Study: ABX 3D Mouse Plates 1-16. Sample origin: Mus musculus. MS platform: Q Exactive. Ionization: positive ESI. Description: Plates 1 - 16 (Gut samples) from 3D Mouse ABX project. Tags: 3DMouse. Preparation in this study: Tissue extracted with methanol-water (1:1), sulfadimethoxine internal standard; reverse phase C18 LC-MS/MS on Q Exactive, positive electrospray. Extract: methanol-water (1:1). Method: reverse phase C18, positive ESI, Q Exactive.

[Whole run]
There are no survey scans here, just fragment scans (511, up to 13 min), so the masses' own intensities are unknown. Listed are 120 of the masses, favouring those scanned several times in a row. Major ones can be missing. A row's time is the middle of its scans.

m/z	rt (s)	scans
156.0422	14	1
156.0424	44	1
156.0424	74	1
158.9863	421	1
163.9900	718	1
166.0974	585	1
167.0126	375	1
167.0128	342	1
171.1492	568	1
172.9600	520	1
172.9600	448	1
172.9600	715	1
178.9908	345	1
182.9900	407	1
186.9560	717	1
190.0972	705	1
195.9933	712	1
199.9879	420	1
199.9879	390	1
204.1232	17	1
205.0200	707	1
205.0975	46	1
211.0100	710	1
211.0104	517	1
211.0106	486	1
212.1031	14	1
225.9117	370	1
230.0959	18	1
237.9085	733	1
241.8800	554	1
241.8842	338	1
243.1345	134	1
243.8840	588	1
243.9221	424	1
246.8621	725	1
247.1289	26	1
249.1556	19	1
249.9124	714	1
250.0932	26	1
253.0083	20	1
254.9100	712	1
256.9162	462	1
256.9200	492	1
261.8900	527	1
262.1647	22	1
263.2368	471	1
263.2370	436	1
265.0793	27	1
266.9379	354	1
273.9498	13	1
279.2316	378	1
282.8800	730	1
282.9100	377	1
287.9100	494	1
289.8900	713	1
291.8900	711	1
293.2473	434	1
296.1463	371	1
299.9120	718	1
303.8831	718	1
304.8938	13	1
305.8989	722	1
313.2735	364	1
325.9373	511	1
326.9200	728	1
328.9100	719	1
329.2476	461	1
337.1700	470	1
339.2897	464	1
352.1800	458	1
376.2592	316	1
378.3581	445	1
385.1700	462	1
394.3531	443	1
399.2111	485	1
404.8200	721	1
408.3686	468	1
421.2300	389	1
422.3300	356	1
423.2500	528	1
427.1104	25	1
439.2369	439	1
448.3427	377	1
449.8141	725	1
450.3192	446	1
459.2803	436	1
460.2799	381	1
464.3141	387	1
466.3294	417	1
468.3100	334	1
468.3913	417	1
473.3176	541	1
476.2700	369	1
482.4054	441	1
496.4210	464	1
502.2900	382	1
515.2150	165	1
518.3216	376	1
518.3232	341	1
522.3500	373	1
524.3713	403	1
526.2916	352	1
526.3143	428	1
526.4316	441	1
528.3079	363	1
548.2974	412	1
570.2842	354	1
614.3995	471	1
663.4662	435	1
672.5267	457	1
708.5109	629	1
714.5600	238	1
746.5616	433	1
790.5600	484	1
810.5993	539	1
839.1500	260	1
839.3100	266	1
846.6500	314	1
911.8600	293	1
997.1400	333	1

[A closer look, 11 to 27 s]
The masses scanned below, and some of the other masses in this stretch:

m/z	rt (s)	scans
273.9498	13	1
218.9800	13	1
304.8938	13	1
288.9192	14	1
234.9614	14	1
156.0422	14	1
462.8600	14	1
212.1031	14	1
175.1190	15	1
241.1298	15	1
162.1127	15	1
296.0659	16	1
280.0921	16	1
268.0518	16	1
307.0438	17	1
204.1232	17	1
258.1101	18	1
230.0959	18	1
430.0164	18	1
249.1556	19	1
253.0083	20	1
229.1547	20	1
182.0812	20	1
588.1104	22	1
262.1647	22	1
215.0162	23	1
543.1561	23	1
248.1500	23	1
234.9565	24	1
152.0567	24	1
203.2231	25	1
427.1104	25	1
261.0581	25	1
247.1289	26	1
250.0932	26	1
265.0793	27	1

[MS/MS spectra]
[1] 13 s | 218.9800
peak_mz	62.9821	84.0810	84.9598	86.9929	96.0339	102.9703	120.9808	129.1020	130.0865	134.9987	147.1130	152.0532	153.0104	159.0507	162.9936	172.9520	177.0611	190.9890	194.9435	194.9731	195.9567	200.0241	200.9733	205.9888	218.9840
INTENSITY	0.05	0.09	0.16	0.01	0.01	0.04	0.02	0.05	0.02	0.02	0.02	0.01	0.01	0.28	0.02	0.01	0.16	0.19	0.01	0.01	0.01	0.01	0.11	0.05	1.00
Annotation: Likely inorganic or metal-containing ion. A better scan would help confirm this.

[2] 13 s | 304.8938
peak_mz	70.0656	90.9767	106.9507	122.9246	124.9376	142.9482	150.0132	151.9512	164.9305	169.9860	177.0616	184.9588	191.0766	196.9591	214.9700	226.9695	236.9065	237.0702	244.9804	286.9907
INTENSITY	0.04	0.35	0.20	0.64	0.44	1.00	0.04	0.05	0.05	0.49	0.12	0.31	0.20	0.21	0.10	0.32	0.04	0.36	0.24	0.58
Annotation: Likely inorganic or metal-containing ion.

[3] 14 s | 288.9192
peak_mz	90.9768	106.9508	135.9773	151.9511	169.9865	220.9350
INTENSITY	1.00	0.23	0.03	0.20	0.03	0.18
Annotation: Likely inorganic or metal-containing ion.

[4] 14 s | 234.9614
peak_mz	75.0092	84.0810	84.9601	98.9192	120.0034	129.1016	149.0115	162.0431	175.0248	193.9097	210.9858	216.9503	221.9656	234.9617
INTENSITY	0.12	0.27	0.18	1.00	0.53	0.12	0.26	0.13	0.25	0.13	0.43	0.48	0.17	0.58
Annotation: Likely inorganic or metal-containing ion. A better scan would help confirm this.

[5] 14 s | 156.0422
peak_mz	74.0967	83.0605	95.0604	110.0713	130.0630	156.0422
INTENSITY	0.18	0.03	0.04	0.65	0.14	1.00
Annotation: Likely inorganic or metal-containing ion. A better scan would help confirm this.

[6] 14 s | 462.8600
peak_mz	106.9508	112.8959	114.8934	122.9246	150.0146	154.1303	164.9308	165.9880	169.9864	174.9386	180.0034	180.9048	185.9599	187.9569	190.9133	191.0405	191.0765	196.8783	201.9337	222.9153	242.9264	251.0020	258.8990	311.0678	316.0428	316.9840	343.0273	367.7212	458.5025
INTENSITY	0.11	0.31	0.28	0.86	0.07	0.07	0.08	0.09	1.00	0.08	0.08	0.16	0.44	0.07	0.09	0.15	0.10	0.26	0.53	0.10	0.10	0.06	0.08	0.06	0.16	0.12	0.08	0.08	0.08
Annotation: Likely inorganic or metal-containing ion.

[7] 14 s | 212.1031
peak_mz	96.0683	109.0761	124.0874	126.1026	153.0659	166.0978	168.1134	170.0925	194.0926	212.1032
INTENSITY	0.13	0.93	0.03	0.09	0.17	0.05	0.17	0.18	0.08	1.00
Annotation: Likely N-Acetyl-3-methylhistidine, CC(=O)NC(Cc1cncn1C)C(=O)O (C9H13N3O3, [M+H]+).
Ranked candidates for C9H13N3O3 [M+H]+: N-Acetyl-3-methylhistidine, CC(=O)NC(Cc1cncn1C)C(=O)O, p=71%; N-Acetyl-1-methyl-histidine, CC(=O)NC(Cc1cn(C)cn1)C(=O)O, p=7%; not listed, p=22%
Peak formulas, by exact mass: 109.0761 = C6H9N2+; 126.1026 = C6H12N3+ (C3H2O3 lost); 153.0659 = C7H9N2O2+ from *C(Cc1cncn1C)C(=O)O; 166.0978 = C8H12N3O+ (CH2O2 lost); 168.1134 = C8H14N3O+ (CO2 lost); 170.0925 = C7H12N3O2+ (C2H2O lost); 194.0926 = C9H12N3O2+ (H2O lost); 212.1032 = precursor

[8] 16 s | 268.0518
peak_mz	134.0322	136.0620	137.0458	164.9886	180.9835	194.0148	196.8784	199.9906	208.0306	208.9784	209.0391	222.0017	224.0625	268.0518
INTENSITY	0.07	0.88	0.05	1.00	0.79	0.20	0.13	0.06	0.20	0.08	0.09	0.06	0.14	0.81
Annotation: Likely Ergothioneine, C[N+](C)(C)C(Cc1cnc([S-])[nH]1)C(=O)O (C9H15N3O2S, [M+K]+). This ion alone may not settle the call.
Peak formulas, by exact mass: 164.9886 = C5H6KN2S+; 180.9835 = C5H6KN2OS+ (C4H9NO lost); 194.0148 = C6H9KN3S+ (C3H6O2 lost); 208.0306 = C7H11KN3S+ (C2H4O2 lost); 208.9784 = C6H6KN2O2S+ from *C(Cc1cnc([S-])[nH]1)C(=O)O; 224.0625 = C8H15KN3S+ (CO2 lost); 268.0518 = precursor

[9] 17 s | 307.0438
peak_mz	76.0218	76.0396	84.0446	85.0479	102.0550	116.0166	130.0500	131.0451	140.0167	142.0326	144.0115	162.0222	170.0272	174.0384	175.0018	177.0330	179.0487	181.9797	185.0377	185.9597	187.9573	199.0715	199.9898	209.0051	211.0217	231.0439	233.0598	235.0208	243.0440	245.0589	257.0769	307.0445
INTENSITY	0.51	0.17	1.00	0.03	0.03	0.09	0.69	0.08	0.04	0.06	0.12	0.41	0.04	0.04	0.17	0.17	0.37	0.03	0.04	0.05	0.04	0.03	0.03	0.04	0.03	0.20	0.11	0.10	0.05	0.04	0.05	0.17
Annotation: Losses from the precursor: C5H8O4 to 175.0018. Small ions: 130.0500 C5H8NO3+, 84.0446 C4H6NO+, 76.0396 C2H6NO2+. No confident formula. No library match.

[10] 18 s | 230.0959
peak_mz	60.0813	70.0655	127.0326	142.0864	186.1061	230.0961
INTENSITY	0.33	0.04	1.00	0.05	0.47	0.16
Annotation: Appears at about the same time as scan 8, and together they fit one molecule, C9H15N3O2S, as [M+K]+ there and [M+H]+ here. Ergothioneine, C9H15N3O2S, [M+H]+, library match (level 2). SMILES C[N+](C)(C)C(Cc1c[nH]c(=S)[nH]1)C(=O)[O-] No standard was run, so an isomer is possible.
Peak formulas, by exact mass: 60.0813 = C3H10N+ protonated trimethylamine; 127.0326 = C5H7N2S+; 186.1061 = C8H16N3S+ (CO2 lost); 230.0961 = precursor

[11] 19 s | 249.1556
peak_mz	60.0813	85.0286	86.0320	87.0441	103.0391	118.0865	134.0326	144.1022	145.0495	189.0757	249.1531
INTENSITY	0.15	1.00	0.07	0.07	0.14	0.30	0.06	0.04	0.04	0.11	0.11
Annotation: Ranked ion formulas (unconfirmed): C9H21N4O4+ 0.60. If C9H21N4O4+: fragment formulas: 118.0865 C5H12NO2+, 103.0391 C4H7O3+, 87.0441 C4H7O2+, 85.0286 C4H5O2+, 60.0813 C3H10N+. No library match.

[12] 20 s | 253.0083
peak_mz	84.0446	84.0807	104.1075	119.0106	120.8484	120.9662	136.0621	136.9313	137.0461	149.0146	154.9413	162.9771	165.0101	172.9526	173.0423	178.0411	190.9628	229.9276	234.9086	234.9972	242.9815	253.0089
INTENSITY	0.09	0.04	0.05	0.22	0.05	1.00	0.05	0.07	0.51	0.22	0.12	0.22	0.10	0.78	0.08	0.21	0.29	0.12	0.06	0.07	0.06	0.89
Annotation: Ion C5H11NaO8P+, likely [M+Na]+ of C5H11O8P; structure open. Much of the strong signal is not assigned to this ion.

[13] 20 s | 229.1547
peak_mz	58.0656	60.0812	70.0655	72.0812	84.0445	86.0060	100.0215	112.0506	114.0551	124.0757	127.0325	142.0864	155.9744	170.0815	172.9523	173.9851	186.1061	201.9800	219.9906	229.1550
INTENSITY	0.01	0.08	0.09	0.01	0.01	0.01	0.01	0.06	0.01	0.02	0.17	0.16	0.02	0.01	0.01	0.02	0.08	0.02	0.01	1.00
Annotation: The ion is C11H21N2O3+. A better scan would help confirm this.
Ranked candidates for C11H20N2O3 [M]+: Tmap, CC(C(=O)N1CCCC1C(=O)[O-])[N+](C)(C)C, p=25%; not listed, p=75%
Peak formulas, by exact mass: 58.0656 = C3H8N+; 60.0812 = C3H10N+; 70.0655 = C4H8N+; 84.0445 = C4H6NO+; 124.0757 = C7H10NO+; 142.0864 = C7H12NO2+ (C4H9NO lost); 170.0815 = C8H12NO3+ (C3H9N lost); 229.1550 = precursor

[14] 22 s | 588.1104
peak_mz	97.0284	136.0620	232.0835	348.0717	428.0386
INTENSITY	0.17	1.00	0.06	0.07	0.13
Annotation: [M+H]+ of C17H27N5O14P2; probably CCOC1OC(COP(=O)(O)OP(=O)(O)OCC2OC(n3cnc4c(N)ncnc43)C(O)C2O)C(O)C1O or a near isomer.
Peak formulas, by exact mass: 97.0284 = C5H5O2+; 136.0620 = C5H6N5+; 232.0835 = C10H10N5O2+

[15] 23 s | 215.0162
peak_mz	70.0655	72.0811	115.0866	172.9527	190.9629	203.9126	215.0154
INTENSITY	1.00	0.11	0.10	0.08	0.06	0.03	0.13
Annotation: No confident formula. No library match.

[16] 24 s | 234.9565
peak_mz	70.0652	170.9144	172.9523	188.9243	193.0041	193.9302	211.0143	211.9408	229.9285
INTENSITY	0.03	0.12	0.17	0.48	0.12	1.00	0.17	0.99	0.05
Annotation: Likely inorganic or metal-containing ion.

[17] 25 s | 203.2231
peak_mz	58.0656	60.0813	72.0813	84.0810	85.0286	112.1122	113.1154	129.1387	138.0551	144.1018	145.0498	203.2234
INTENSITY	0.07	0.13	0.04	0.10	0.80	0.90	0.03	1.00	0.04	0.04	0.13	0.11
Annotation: C10H26N4, seen as [M+H]+; assigned to Spermine, NCCCNCCCCNCCCN. Much of the strong signal is not assigned to this ion.

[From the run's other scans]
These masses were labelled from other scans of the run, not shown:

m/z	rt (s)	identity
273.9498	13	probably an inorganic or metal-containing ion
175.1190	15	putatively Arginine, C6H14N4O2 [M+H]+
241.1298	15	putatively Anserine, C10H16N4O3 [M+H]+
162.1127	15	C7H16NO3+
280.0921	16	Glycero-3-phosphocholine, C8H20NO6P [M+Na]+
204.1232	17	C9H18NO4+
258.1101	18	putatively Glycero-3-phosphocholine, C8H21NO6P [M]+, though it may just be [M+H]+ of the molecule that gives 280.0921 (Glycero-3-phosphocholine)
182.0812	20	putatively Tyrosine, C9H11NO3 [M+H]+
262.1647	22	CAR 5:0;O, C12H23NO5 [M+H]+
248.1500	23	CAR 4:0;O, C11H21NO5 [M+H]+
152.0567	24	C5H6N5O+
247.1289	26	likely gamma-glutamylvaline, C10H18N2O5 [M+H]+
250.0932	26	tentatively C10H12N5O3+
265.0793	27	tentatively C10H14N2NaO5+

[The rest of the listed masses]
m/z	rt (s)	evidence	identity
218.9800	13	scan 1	probably an inorganic or metal-containing ion
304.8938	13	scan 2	probably an inorganic or metal-containing ion
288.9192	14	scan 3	probably an inorganic or metal-containing ion
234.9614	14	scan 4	probably an inorganic or metal-containing ion
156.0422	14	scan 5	probably an inorganic or metal-containing ion
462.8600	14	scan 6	probably an inorganic or metal-containing ion
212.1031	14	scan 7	likely N-Acetyl-3-methylhistidine, C9H13N3O3 [M+H]+
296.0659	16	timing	probably [M+K]+ of the molecule that gives 280.0921 (Glycero-3-phosphocholine)
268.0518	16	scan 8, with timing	probably [M+K]+ of the molecule that gives 230.0959 (putatively Ergothioneine)
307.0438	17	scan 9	unknown
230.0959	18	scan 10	putatively Ergothioneine, C9H15N3O2S [M+H]+
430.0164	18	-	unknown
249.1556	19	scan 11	unknown
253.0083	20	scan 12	probably C5H11O8P [M+Na]+ (the spectrum may be mixed)
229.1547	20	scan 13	probably C11H21N2O3+
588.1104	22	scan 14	likely CCOC1OC(COP(=O)(O)OP(=O)(O)OCC2OC(n3cnc4c(N)ncnc43)C(O)C2O)C(O)C1O or an isomer, C17H27N5O14P2 [M+H]+
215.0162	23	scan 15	unknown
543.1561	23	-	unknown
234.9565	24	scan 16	probably an inorganic or metal-containing ion
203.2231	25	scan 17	likely Spermine, C10H26N4 [M+H]+ (the spectrum may be mixed)
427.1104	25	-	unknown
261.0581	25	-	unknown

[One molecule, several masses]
- At 16 s, 2 masses probably come from one molecule, Glycero-3-phosphocholine (C8H20NO6P): 280.0921 [M+Na]+ and 296.0659 [M+K]+.
- At 18 s, 2 masses probably come from one molecule, putatively Ergothioneine (C9H15N3O2S): 230.0959 [M+H]+ and 268.0518 [M+K]+.